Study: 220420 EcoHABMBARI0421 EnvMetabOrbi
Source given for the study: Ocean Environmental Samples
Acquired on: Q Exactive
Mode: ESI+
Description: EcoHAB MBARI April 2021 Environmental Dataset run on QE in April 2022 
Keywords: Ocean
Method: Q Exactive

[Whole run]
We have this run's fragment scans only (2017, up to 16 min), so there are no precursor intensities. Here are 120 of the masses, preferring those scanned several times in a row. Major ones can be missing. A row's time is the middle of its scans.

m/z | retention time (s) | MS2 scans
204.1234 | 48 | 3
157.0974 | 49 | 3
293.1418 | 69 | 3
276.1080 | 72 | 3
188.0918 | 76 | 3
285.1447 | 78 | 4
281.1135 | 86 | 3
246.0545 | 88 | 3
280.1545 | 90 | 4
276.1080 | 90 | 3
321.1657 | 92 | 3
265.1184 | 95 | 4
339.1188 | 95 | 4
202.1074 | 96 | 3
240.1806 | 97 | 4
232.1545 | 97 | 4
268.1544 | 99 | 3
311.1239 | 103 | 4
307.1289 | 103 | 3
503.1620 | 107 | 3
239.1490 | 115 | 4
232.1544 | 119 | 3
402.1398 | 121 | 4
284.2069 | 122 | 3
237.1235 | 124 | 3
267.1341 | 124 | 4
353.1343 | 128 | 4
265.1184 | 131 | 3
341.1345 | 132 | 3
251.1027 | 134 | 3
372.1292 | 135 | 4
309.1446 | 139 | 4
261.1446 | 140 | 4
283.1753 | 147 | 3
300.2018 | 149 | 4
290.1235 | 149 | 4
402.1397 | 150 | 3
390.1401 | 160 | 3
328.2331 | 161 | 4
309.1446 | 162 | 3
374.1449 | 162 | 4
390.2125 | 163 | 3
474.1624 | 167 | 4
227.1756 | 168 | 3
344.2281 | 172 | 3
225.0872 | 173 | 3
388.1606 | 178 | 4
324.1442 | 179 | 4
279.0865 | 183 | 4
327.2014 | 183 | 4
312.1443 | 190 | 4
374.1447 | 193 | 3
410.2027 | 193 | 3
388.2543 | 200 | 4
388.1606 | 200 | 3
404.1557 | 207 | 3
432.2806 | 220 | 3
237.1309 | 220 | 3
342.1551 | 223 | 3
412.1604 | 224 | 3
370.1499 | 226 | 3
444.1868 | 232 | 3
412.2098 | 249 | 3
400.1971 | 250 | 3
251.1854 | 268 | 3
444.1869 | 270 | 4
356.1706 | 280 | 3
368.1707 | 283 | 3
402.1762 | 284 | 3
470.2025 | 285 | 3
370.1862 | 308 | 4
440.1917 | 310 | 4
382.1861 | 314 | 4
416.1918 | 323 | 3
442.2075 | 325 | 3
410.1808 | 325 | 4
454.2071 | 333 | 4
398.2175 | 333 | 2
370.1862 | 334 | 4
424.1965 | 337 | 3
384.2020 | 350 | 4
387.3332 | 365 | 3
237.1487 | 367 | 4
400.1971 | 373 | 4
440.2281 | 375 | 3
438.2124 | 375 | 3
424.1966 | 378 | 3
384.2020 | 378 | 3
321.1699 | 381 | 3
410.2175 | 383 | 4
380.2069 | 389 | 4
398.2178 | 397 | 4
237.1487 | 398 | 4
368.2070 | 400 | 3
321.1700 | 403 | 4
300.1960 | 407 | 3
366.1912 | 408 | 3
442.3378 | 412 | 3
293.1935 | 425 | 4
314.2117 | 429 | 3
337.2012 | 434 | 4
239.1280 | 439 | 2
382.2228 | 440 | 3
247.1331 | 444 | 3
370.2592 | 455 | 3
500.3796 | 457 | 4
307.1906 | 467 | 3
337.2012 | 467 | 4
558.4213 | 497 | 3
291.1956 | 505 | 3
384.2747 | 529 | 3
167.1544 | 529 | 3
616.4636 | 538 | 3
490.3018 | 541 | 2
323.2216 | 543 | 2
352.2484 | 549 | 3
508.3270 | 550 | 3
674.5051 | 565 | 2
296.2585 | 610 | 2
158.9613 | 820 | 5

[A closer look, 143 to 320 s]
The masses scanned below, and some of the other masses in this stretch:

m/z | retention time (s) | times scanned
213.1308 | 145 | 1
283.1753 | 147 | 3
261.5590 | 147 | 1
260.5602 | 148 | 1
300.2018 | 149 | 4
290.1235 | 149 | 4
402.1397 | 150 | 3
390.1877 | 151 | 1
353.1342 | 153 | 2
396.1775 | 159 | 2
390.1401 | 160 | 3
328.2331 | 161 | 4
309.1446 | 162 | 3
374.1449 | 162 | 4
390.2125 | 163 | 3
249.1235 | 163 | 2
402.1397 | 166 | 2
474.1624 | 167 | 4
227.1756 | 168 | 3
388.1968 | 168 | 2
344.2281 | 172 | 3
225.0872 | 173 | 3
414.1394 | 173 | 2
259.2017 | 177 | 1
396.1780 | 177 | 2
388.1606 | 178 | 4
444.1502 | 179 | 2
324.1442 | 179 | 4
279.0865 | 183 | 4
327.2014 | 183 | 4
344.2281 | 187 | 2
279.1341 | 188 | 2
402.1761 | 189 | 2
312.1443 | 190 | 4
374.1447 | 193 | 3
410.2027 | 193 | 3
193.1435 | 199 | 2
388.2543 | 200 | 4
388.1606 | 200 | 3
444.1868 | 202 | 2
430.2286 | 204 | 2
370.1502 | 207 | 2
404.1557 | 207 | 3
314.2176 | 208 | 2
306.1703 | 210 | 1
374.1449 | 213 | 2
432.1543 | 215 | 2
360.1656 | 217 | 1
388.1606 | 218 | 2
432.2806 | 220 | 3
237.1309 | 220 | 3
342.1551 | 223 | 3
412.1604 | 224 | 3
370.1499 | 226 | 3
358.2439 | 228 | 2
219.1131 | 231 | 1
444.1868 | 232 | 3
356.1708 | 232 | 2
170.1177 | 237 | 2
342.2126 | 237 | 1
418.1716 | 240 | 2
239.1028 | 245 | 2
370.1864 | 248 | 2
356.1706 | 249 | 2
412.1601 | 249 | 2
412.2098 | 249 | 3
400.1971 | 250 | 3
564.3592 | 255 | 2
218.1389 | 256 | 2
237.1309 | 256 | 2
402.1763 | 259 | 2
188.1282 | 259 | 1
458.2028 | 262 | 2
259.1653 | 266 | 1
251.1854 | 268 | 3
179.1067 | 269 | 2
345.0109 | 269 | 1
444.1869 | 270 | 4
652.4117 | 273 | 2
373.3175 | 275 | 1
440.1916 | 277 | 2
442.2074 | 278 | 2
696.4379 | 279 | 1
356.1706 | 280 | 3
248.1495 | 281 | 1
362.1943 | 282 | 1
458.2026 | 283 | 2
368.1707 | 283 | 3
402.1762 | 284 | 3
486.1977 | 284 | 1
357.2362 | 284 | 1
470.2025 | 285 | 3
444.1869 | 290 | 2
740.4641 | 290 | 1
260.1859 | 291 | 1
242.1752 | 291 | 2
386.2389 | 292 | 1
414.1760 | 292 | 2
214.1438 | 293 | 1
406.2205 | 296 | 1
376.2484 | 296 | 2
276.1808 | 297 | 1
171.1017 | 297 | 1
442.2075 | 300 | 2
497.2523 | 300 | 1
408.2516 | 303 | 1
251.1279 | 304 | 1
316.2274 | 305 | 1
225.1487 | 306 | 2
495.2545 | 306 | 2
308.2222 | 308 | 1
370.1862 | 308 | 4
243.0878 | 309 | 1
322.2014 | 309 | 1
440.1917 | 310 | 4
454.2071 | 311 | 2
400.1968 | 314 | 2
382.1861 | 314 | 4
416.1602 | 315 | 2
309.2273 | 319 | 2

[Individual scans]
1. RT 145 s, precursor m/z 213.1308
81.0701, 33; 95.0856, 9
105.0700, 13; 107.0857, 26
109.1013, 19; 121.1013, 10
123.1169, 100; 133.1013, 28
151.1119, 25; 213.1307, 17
Ion formula C12H21OS+; adduct and structure open. (p = 0.99).
Peak assignments:
  81.0701 C6H9+
  95.0856 C7H11+
  105.0700 C8H9+
  107.0857 C8H11+
  109.1013 C8H13+
  121.1013 C9H13+ loss of C3H8OS
  123.1169 C9H15+ loss of C3H6OS
  133.1013 C10H13+
  151.1119 C10H15O+ loss of C2H6S
  213.1307 C12H21OS+ (precursor)
Ranked candidates:
  S-ethyl (2E)-3,7-dimethylocta-2,6-dienethioate, CCSC(=O)C=C(C)CCC=C(C)C as [M+H]+: 8%
  C[S+](C)C1C(=O)C2(C)CCC1C2(C)C as [M]+ (in silico): 3%
  none of these: 89%

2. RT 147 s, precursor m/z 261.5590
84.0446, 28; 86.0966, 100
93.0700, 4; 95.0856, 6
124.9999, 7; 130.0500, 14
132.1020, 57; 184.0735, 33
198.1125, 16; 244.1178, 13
Not annotated.

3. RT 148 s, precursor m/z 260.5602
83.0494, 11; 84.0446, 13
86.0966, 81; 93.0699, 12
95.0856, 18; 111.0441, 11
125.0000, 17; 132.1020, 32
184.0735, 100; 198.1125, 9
No annotation.

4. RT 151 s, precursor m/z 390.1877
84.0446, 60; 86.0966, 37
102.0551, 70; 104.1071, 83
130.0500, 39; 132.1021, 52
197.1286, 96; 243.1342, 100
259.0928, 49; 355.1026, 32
C16H28N3O8+; most likely C16H27N3O8 as [M+H]+. No structure assigned. (p = 0.99).
Peak assignments:
  84.0446 C4H6NO+
  86.0966 C5H12N+
  102.0551 C4H8NO2+
  104.1071 C5H14NO+
  130.0500 C5H8NO3+
  132.1021 C6H14NO2+
  197.1286 C10H17N2O2+
  243.1342 C11H19N2O4+
  259.0928 C10H15N2O6+

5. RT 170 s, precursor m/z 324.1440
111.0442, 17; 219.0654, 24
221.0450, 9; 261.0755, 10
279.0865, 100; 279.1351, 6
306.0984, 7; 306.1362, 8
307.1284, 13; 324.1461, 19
Best ion formula, uncertain: C16H22NO6+. (p = 0.83).
Peak assignments:
  111.0442 C6H7O2+
  219.0654 C12H11O4+
  221.0450 C11H9O5+
  261.0755 C14H13O5+
  279.0865 C14H15O6+ loss of C2H7N
  324.1461 C16H22NO6+ (precursor)

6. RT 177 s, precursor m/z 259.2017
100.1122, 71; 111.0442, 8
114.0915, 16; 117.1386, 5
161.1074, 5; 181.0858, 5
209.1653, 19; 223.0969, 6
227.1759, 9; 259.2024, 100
C13H27N2O3+; most likely C13H26N2O3 as [M+H]+. No structure assigned. (p = 0.95).
Peak assignments:
  100.1122 C6H14N+
  111.0442 C6H7O2+
  114.0915 C6H12NO+
  117.1386 C6H17N2+
  161.1074 C10H13N2+
  209.1653 C12H21N2O+
  227.1759 C12H23N2O2+ loss of CH4O
  259.2024 C13H27N2O3+ (precursor)
Ranked candidates for C13H26N2O3 [M+H]+:
  methyl 6-(6-aminohexylamino)-6-oxohexanoate, COC(=O)CCCCC(=O)NCCCCCCN: 45%
  7-(6-aminohexylamino)-7-oxoheptanoic acid, NCCCCCCNC(=O)CCCCCC(=O)O: 18%
  none of these: 37%

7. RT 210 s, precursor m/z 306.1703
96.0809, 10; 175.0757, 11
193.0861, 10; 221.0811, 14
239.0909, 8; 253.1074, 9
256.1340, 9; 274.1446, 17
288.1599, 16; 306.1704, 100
C17H24NO4+; most likely C17H23NO4 as [M+H]+. No structure assigned. (p = 0.83).
Peak assignments:
  96.0809 C6H10N+
  175.0757 C11H11O2+
  193.0861 C11H13O3+
  221.0811 C12H13O4+ loss of C5H11N
  256.1340 C16H18NO2+
  274.1446 C16H20NO3+ loss of CH4O
  288.1599 C17H22NO3+ loss of H2O
  306.1704 C17H24NO4+ (precursor)

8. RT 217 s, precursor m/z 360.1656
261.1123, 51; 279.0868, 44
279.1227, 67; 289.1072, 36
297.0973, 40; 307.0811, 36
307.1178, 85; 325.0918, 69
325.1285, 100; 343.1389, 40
C16H26NO8+; most likely C16H22O8 as [M+NH4]+. No structure assigned. (p = 0.99).
Peak assignments:
  261.1123 C15H17O4+
  279.0868 C14H15O6+
  279.1227 C15H19O5+
  289.1072 C16H17O5+
  297.0973 C14H17O7+
  307.1178 C16H19O6+ loss of 2 H2O + NH3
  325.1285 C16H21O7+ loss of H2O + NH3
  343.1389 C16H23O8+ loss of NH3

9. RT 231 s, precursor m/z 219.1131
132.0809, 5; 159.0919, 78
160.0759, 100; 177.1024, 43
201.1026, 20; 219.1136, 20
C12H15N2O2+; most likely C12H14N2O2 as [M+H]+. No structure assigned. (p = 1.00). Class: Indoles and derivatives.
Peak assignments:
  132.0809 C9H10N+ loss of C3H5NO2
  159.0919 C10H11N2+ loss of C2H4O2
  160.0759 C10H10NO+ loss of C2H5NO
  177.1024 C10H13N2O+ loss of C2H2O
  201.1026 C12H13N2O+ loss of H2O
  219.1136 C12H15N2O2+ (precursor)
Ranked candidates for C12H14N2O2 [M+H]+:
  N-Acetylserotonin, CC(=O)NCCc1c[nH]c2ccc(O)cc12: 11%
  3a-acetoxyl-1,2,3,3a,8,8a-hexahydropyrrolo-[2,3-b]indol, CC(=O)OC12CCNC1Nc1ccccc12: 3%
  none of these: 86%

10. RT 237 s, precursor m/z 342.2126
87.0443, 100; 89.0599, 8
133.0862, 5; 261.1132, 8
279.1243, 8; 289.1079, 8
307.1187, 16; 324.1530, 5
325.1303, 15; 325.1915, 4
C14H32NO8+; most likely C14H28O8 as [M+NH4]+. No structure assigned. (p = 0.97).
Peak assignments:
  87.0443 C4H7O2+
  89.0599 C4H9O2+
  133.0862 C6H13O3+

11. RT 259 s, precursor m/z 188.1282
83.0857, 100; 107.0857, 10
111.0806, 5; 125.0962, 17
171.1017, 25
C9H18NO3+; most likely C9H14O3 as [M+NH4]+. No structure assigned. (p = 0.86).
Peak assignments:
  83.0857 C6H11+
  107.0857 C8H11+
  111.0806 C7H11O+ loss of C2H7NO2
  125.0962 C8H13O+ loss of CH5NO2
  171.1017 C9H15O3+ loss of NH3

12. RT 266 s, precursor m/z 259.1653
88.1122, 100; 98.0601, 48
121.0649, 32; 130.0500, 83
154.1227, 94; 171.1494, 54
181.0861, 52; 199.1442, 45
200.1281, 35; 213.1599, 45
C12H23N2O4+; most likely C12H22N2O4 as [M+H]+. No structure assigned. (p = 0.94). Class: Carboxylic acids and derivatives.
Peak assignments:
  88.1122 C5H14N+
  98.0601 C5H8NO+
  121.0649 C8H9O+
  130.0500 C5H8NO3+
  154.1227 C9H16NO+
  171.1494 C9H19N2O+ loss of C3H4O3
  181.0861 C10H13O3+
  199.1442 C10H19N2O2+ loss of C2H4O2
  200.1281 C10H18NO3+ loss of C2H5NO
  213.1599 C11H21N2O2+ loss of CH2O2
Ranked candidates for C12H22N2O4 [M+H]+:
  CCCCCNC(=O)CCC(NC(C)=O)C(=O)O (in silico): 9%
  CC(=O)NC(CCC(=O)NCCC(C)C)C(=O)O (in silico): 4%
  none of these: 87%

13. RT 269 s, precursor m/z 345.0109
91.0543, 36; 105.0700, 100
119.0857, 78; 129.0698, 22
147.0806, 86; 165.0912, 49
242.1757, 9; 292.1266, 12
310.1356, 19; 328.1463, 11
Small ions: 129.0698 C10H9+, 119.0857 C9H11+, 105.0700 C8H9+, 91.0543 C7H7+. Possible markers: 91.0543 (benzyl or tropylium).

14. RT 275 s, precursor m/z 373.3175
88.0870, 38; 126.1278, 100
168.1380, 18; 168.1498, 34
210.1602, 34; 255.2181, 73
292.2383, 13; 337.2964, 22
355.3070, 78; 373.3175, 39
Formula only (level 4): C19H40N4O3, [M+H]+.
Peak assignments:
  88.0870 C3H10N3+
  126.1278 C8H16N+
  168.1380 C10H18NO+
  168.1498 C9H18N3+
  255.2181 C13H27N4O+
  292.2383 C17H30N3O+
  337.2964 C19H37N4O+ loss of 2 H2O
  355.3070 C19H39N4O2+ loss of H2O
  373.3175 C19H41N4O3+ (precursor)

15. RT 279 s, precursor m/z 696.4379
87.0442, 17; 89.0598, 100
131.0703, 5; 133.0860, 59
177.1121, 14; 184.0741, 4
Likely HO-PEG15-OH, OCCOCCOCCOCCOCCOCCOCCOCCOCCOCCOCCOCCOCCOCCOCCO (C30H62O16, [M+NH4]+). (p = 0.89).
Peak assignments:
  87.0442 C4H7O2+
  89.0598 C4H9O2+ from *CCOCCO
  131.0703 C6H11O3+
  133.0860 C6H13O3+ from *CCOCCOCCO
  177.1121 C8H17O4+ from *CCOCCOCCOCCO
Ranked candidates for C30H62O16 [M+NH4]+:
  HO-PEG15-OH, OCCOCCOCCOCCOCCOCCOCCOCCOCCOCCOCCOCCOCCOCCOCCO: 89%
  none of these: 11%

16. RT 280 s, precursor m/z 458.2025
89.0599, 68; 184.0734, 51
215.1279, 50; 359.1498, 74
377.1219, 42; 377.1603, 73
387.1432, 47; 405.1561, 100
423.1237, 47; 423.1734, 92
Small ions: 89.0599 C4H9O2+. Possible markers: 89.0599 (polyethylene glycol unit).

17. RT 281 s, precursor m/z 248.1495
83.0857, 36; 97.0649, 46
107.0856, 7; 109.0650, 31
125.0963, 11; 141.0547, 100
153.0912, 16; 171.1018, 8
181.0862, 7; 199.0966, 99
C11H22NO5+; most likely C11H18O5 as [M+NH4]+. No structure assigned. (p = 0.99).
Peak assignments:
  83.0857 C6H11+
  97.0649 C6H9O+
  107.0856 C8H11+
  109.0650 C7H9O+
  125.0963 C8H13O+
  153.0912 C9H13O2+
  171.1018 C9H15O3+ loss of C2H7NO2
  181.0862 C10H13O3+
  199.0966 C10H15O4+

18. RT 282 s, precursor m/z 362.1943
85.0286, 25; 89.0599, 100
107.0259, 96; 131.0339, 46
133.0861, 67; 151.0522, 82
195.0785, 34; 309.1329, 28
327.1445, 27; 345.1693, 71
[M+NH4]+ of C14H29ClO7; a weak lead is OCCOCCOCCOCCOCCOCCOCCCl or something close to it. (p = 0.51).
Peak assignments:
  85.0286 C4H5O2+
  89.0599 C4H9O2+
  107.0259 C4H8ClO+
  131.0339 C5H7O4+
  133.0861 C6H13O3+
  151.0522 C6H12ClO2+
  195.0785 C8H16ClO3+
Ranked candidates for C14H29ClO7 [M+NH4]+:
  OCCOCCOCCOCCOCCOCCOCCCl: 43%
  none of these: 57%

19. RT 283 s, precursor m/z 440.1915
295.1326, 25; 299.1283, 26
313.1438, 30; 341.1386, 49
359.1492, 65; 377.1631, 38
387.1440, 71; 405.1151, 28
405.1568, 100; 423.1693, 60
C21H30NO9+; most likely C21H26O9 as [M+NH4]+. No structure assigned. (p = 0.96).
Peak assignments:
  295.1326 C19H19O3+
  299.1283 C18H19O4+
  313.1438 C19H21O4+
  341.1386 C20H21O5+
  359.1492 C20H23O6+
  387.1440 C21H23O7+ loss of 2 H2O + NH3

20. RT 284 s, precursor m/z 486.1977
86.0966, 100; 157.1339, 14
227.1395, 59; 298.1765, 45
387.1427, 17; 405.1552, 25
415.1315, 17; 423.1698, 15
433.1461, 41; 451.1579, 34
Best ion formula, uncertain: C22H32NO11+.

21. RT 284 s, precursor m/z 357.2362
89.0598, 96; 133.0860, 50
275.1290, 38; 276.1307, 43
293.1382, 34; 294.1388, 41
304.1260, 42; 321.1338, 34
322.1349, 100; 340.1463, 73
Small ions: 133.0860 C6H13O3+, 89.0598 C4H9O2+. Possible markers: 133.0860 (polyethylene glycol unit), 89.0598 (polyethylene glycol unit).

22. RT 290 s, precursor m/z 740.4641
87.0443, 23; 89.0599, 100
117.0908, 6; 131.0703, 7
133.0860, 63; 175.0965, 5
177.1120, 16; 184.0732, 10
Likely HO-PEG16-OH, OCCOCCOCCOCCOCCOCCOCCOCCOCCOCCOCCOCCOCCOCCOCCOCCO (C32H66O17, [M+NH4]+). (p = 0.82).
Peak assignments:
  87.0443 C4H7O2+
  89.0599 C4H9O2+ from *CCOCCO
  117.0908 C6H13O2+
  131.0703 C6H11O3+
  133.0860 C6H13O3+ from *CCOCCOCCO
  175.0965 C8H15O4+
  177.1120 C8H17O4+ from *CCOCCOCCOCCO
Ranked candidates for C32H66O17 [M+NH4]+:
  HO-PEG16-OH, OCCOCCOCCOCCOCCOCCOCCOCCOCCOCCOCCOCCOCCOCCOCCOCCO: 82%
  none of these: 18%

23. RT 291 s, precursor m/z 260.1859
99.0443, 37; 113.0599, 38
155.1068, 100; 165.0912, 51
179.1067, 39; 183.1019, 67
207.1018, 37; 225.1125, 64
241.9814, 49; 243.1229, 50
C13H26NO4+; most likely C13H22O4 as [M+NH4]+. No structure assigned. (p = 0.90).
Peak assignments:
  99.0443 C5H7O2+
  113.0599 C6H9O2+
  155.1068 C9H15O2+
  165.0912 C10H13O2+
  179.1067 C11H15O2+
  183.1019 C10H15O3+

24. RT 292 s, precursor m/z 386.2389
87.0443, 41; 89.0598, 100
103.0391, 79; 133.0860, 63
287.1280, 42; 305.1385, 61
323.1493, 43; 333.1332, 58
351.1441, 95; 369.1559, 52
C16H36NO9+; most likely C16H32O9 as [M+NH4]+. No structure assigned. Some main peaks are unassigned, so the spectrum may be mixed.

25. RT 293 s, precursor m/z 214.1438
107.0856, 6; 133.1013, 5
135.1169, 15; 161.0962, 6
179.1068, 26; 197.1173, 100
Likely Loliolide, CC1(C)CC(O)CC2(C)OC(=O)C=C12 (C11H16O3, [M+NH4]+). (p = 0.77).
Peak assignments:
  107.0856 C8H11+
  133.1013 C10H13+
  135.1169 C10H15+ loss of CH5NO3
  161.0962 C11H13O+ loss of 2 H2O + NH3
  179.1068 C11H15O2+ loss of H2O + NH3
  197.1173 C11H17O3+ loss of NH3
Ranked candidates for C11H16O3 [M+NH4]+:
  Loliolide, CC1(C)CC(O)CC2(C)OC(=O)C=C12: 77%
  8-hydroxy-5,5-dimethyl-4-oxatricyclo[5.2.1.02,6]decan-3-one, CC1(C)OC(=O)C2C3CC(O)C(C3)C21: 7%
  none of these: 16%

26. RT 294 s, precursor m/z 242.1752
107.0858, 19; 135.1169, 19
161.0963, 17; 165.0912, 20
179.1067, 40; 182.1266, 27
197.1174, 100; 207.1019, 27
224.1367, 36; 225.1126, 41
Best ion formula, uncertain: C13H24NO3+. (p = 0.88).
Peak assignments:
  107.0858 C8H11+
  135.1169 C10H15+
  161.0963 C11H13O+
  165.0912 C10H13O2+
  179.1067 C11H15O2+
  197.1174 C11H17O3+ loss of C2H7N

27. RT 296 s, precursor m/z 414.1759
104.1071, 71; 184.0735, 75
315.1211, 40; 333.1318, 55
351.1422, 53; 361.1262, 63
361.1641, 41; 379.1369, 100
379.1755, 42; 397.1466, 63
Small ions: 104.1071 C5H14NO+. Possible markers: 104.1071 (choline).

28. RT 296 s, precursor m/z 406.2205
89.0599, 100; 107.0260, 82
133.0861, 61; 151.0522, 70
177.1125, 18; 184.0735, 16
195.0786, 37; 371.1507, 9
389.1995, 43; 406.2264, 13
[M+NH4]+ of C16H33ClO8; best candidate, uncertain: OCCOCCOCCOCCOCCOCCOCCOCCCl. (p = 0.66).
Peak assignments:
  89.0599 C4H9O2+
  107.0260 C4H8ClO+
  133.0861 C6H13O3+
  151.0522 C6H12ClO2+
  177.1125 C8H17O4+
  195.0786 C8H16ClO3+
Ranked candidates for C16H33ClO8 [M+NH4]+:
  OCCOCCOCCOCCOCCOCCOCCOCCCl: 66%
  none of these: 34%

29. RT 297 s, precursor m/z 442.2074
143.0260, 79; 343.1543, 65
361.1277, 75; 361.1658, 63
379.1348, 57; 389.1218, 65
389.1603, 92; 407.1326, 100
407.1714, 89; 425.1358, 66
Ion formula C21H32NO9+; adduct and structure open. (p = 0.94).
Peak assignments:
  343.1543 C20H23O5+
  361.1277 C19H21O7+
  361.1658 C20H25O6+
  389.1603 C21H25O7+ loss of 2 H2O + NH3
  407.1714 C21H27O8+ loss of H2O + NH3

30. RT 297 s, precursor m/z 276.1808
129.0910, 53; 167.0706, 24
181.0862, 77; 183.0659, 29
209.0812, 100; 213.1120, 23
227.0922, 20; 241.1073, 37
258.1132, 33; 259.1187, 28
Small ions: 129.0910 C7H13O2+.

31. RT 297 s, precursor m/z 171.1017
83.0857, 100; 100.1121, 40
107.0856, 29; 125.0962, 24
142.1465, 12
C9H15O3+; most likely C9H14O3 as [M+H]+. No structure assigned. (p = 0.90). Class: Lactones.
Peak assignments:
  83.0857 C6H11+ loss of C3H4O3
  107.0856 C8H11+ loss of CH2O2 + H2O
  125.0962 C8H13O+ loss of CH2O2

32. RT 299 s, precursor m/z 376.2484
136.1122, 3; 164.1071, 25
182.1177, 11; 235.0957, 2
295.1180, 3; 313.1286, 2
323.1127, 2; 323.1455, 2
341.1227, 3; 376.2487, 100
C22H34NO4+; most likely C22H33NO4 as [M+H]+. No structure assigned. (p = 0.77).
Peak assignments:
  136.1122 C9H14N+
  164.1071 C10H14NO+
  182.1177 C10H16NO2+
  376.2487 C22H34NO4+ (precursor)

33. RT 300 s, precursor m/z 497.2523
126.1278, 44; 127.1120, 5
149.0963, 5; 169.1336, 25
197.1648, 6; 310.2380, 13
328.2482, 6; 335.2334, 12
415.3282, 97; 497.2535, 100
Small ions: 169.1336 C9H17N2O+, 149.0963 C10H13O+, 127.1120 C8H15O+, 126.1278 C8H16N+.

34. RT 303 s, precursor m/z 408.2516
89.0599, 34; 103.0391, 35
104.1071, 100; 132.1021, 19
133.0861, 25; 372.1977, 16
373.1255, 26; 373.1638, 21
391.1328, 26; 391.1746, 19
Small ions: 133.0861 C6H13O3+, 132.1021 C6H14NO2+, 104.1071 C5H14NO+, 103.0391 C4H7O3+, 89.0599 C4H9O2+. Possible markers: 133.0861 (polyethylene glycol unit), 104.1071 (choline), 89.0599 (polyethylene glycol unit).

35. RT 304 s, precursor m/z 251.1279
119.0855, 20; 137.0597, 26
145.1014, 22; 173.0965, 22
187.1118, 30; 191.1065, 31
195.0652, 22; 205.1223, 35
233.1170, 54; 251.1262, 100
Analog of Damsin (C=C1C(=O)OC2C1CCC(C)C1CCC(=O)C12C); mass difference +1.9793, +O -CH2. Ion C14H19O4+, neutral C14H18O4. The link is tentative.
Peak assignments:
  119.0855 C9H11+
  137.0597 C8H9O2+
  145.1014 C11H13+
  173.0965 C12H13O+ loss of C2H6O3
  187.1118 C13H15O+ loss of CH2O2 + H2O
  191.1065 C12H15O2+ loss of C2H4O2
  205.1223 C13H17O2+ loss of CH2O2
  233.1170 C14H17O3+ loss of H2O
  251.1262 C14H19O4+ (precursor)

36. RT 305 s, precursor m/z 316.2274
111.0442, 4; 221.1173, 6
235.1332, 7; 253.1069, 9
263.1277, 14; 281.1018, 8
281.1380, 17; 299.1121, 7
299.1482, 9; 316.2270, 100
Small ions: 111.0442 C6H7O2+.

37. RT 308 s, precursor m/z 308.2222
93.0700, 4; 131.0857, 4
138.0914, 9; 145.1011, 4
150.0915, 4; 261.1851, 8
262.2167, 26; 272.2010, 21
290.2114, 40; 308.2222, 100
C18H30NO3+; most likely C18H29NO3 as [M+H]+. No structure assigned. (p = 0.72).
Peak assignments:
  93.0700 C7H9+
  131.0857 C10H11+
  138.0914 C8H12NO+
  145.1011 C11H13+
  150.0915 C9H12NO+
  261.1851 C17H25O2+ loss of CH5NO
  262.2167 C17H28NO+ loss of CH2O2
  272.2010 C18H26NO+ loss of 2 H2O
  290.2114 C18H28NO2+ loss of H2O
  308.2222 C18H30NO3+ (precursor)

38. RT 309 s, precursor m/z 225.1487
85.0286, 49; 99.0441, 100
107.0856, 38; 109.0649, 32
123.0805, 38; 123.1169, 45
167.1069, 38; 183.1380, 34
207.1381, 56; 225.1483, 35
Ion formula C13H21O3+; adduct and structure open. (p = 1.00).
Peak assignments:
  85.0286 C4H5O2+
  99.0441 C5H7O2+
  107.0856 C8H11+
  109.0649 C7H9O+
  123.0805 C8H11O+
  123.1169 C9H15+
  167.1069 C10H15O2+ loss of C3H6O
  183.1380 C11H19O2+ loss of C2H2O
  207.1381 C13H19O2+ loss of H2O
  225.1483 C13H21O3+ (precursor)

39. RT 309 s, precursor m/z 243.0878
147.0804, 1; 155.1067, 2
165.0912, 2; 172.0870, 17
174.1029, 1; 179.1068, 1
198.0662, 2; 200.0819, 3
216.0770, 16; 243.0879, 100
Level 3: C12H10N4O2 | [M+H]+ | lumichrome or isomer | Cc1cc2nc3nc(O)nc(O)c3nc2cc1C.
Peak assignments:
  172.0870 C10H10N3+ loss of C2HNO2
  198.0662 C11H8N3O+ loss of CH3NO
  200.0819 C11H10N3O+ loss of HNCO
  216.0770 C11H10N3O2+ loss of HCN
  243.0879 C12H11N4O2+ (precursor)

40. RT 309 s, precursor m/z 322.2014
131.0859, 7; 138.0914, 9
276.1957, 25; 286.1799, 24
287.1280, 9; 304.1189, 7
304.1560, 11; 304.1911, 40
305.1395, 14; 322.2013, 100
Ion formula C18H28NO4+; adduct and structure open. (p = 0.98).
Peak assignments:
  131.0859 C10H11+
  138.0914 C8H12NO+
  276.1957 C17H26NO2+ loss of CH2O2
  286.1799 C18H24NO2+ loss of 2 H2O
  304.1911 C18H26NO3+ loss of H2O
  322.2013 C18H28NO4+ (precursor)
Ranked candidates for C18H27NO4 [M+H]+:
  CC12CCC3C(CCC(=O)C3(C)CCC(=O)O)C1CCC(=O)N2: 24%
  none of these: 76%

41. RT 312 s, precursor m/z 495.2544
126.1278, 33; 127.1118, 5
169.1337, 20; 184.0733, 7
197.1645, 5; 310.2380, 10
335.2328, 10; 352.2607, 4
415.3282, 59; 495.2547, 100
Small ions: 169.1337 C9H17N2O+, 127.1118 C8H15O+, 126.1278 C8H16N+.

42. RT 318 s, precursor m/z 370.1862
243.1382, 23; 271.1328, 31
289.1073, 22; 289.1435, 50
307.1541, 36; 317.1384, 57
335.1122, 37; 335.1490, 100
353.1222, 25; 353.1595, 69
C18H28NO7+; most likely C18H24O7 as [M+NH4]+. No structure assigned. (p = 0.99).
Peak assignments:
  243.1382 C16H19O2+
  271.1328 C17H19O3+
  289.1073 C16H17O5+
  289.1435 C17H21O4+
  307.1541 C17H23O5+ loss of CH5NO2
  317.1384 C18H21O5+ loss of 2 H2O + NH3
  335.1490 C18H23O6+ loss of H2O + NH3
  353.1595 C18H25O7+ loss of NH3

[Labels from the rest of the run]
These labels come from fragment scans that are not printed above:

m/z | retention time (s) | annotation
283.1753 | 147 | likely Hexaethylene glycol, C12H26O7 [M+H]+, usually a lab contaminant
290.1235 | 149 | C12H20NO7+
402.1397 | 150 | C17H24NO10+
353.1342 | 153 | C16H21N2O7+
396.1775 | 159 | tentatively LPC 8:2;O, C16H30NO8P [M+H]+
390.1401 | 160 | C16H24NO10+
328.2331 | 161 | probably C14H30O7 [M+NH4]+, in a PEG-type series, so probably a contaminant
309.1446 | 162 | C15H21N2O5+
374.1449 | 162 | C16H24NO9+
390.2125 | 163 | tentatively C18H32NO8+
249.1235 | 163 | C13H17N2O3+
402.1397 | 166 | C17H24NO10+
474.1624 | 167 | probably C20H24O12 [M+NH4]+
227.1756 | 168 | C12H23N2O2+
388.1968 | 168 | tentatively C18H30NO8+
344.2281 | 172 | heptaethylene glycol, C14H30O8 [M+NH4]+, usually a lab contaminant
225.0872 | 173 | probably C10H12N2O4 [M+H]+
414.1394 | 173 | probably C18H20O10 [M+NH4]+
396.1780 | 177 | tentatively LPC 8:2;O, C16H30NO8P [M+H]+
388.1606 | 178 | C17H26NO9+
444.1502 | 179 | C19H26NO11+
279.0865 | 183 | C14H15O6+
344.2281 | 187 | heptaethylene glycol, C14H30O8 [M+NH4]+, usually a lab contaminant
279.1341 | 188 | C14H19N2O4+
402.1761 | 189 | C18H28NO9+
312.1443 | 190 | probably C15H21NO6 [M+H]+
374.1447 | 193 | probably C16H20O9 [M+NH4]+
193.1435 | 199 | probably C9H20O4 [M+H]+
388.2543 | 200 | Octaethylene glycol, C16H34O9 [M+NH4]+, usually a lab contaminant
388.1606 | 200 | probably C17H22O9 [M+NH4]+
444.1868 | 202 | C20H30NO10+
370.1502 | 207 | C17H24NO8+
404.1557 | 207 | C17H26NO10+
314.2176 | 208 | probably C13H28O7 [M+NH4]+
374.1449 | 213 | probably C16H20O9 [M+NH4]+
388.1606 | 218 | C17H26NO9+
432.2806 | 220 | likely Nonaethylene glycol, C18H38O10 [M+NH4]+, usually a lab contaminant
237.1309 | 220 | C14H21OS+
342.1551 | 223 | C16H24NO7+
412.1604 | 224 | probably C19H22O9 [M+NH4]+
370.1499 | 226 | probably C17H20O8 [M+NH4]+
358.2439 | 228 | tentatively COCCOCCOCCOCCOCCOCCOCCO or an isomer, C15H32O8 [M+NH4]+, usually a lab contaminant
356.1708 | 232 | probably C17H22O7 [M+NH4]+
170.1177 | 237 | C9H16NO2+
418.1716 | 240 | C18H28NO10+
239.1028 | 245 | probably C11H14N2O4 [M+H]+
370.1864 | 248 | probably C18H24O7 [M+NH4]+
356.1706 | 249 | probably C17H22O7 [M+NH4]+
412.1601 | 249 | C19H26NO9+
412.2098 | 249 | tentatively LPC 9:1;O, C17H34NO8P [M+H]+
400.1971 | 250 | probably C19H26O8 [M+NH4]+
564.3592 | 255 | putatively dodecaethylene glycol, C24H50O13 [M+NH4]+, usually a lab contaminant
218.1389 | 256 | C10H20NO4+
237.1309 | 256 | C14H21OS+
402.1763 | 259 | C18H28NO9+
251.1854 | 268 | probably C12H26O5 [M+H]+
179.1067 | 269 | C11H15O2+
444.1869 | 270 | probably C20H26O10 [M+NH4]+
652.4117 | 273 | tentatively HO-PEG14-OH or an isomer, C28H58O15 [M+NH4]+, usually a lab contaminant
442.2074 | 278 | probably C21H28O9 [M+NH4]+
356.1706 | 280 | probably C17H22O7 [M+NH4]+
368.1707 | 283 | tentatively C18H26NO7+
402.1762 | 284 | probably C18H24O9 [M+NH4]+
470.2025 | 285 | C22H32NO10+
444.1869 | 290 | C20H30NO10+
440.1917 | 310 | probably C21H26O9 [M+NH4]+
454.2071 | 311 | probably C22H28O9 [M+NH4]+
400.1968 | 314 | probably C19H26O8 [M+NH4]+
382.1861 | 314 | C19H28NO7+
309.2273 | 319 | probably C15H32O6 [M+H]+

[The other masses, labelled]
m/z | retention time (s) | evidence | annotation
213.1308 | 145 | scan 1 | C12H21OS+
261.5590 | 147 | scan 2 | unknown
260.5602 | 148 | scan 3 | unknown
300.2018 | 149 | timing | probably [M+NH4]+ of the molecule that gives 283.1753 (likely Hexaethylene glycol), usually a lab contaminant
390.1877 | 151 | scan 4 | probably C16H27N3O8 [M+H]+
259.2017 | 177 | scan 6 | probably C13H26N2O3 [M+H]+
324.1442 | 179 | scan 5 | tentatively C16H22NO6+
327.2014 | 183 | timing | probably [M+H]+ of the molecule that gives 344.2281 (heptaethylene glycol), usually a lab contaminant
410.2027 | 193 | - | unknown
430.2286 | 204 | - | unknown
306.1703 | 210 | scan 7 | probably C17H23NO4 [M+H]+
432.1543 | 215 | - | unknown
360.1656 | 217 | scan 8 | probably C16H22O8 [M+NH4]+
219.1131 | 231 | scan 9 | probably C12H14N2O2 [M+H]+
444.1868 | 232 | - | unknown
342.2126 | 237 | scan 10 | probably C14H28O8 [M+NH4]+
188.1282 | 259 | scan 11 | probably C9H14O3 [M+NH4]+
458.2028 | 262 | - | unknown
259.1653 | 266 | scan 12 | probably C12H22N2O4 [M+H]+
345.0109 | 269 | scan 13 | unknown
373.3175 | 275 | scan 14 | probably C19H40N4O3 [M+H]+
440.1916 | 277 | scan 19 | probably C21H26O9 [M+NH4]+
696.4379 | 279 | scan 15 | likely HO-PEG15-OH, C30H62O16 [M+NH4]+, usually a lab contaminant
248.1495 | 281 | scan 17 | probably C11H18O5 [M+NH4]+
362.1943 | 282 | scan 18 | tentatively OCCOCCOCCOCCOCCOCCOCCCl or an isomer, C14H29ClO7 [M+NH4]+, usually a lab contaminant
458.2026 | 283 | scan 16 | unknown
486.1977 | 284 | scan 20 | tentatively C22H32NO11+
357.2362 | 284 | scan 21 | unknown
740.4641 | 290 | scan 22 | likely HO-PEG16-OH, C32H66O17 [M+NH4]+, usually a lab contaminant
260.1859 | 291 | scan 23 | probably C13H22O4 [M+NH4]+
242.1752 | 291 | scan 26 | tentatively C13H24NO3+
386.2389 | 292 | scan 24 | probably C16H32O9 [M+NH4]+ (the spectrum may be mixed)
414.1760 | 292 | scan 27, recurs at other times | unknown (perhaps background, or a peak's tail)
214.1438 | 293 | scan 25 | likely Loliolide, C11H16O3 [M+NH4]+
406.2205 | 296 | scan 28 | tentatively OCCOCCOCCOCCOCCOCCOCCOCCCl, C16H33ClO8 [M+NH4]+, usually a lab contaminant
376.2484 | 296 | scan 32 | probably C22H33NO4 [M+H]+
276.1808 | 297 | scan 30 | unknown
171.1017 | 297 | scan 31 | probably C9H14O3 [M+H]+
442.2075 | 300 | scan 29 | C21H32NO9+
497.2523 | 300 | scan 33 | unknown
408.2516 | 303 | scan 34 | unknown
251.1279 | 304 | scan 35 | C14H19O4+
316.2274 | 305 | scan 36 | unknown
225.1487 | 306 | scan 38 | C13H21O3+
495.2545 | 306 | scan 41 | unknown
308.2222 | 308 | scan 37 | probably C18H29NO3 [M+H]+
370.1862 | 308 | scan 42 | probably C18H24O7 [M+NH4]+
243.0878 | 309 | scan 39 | tentatively lumichrome or an isomer, C12H10N4O2 [M+H]+
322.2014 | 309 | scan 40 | C18H28NO4+
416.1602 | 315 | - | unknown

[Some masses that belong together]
- At 147 s, 2 masses probably come from one molecule, likely Hexaethylene glycol (C12H26O7), usually a lab contaminant: 283.1753 [M+H]+ and 300.2018 [M+NH4]+.
- At 187 s, 2 masses probably come from one molecule, heptaethylene glycol (C14H30O8), usually a lab contaminant: 344.2281 [M+NH4]+ and 327.2014 [M+H]+.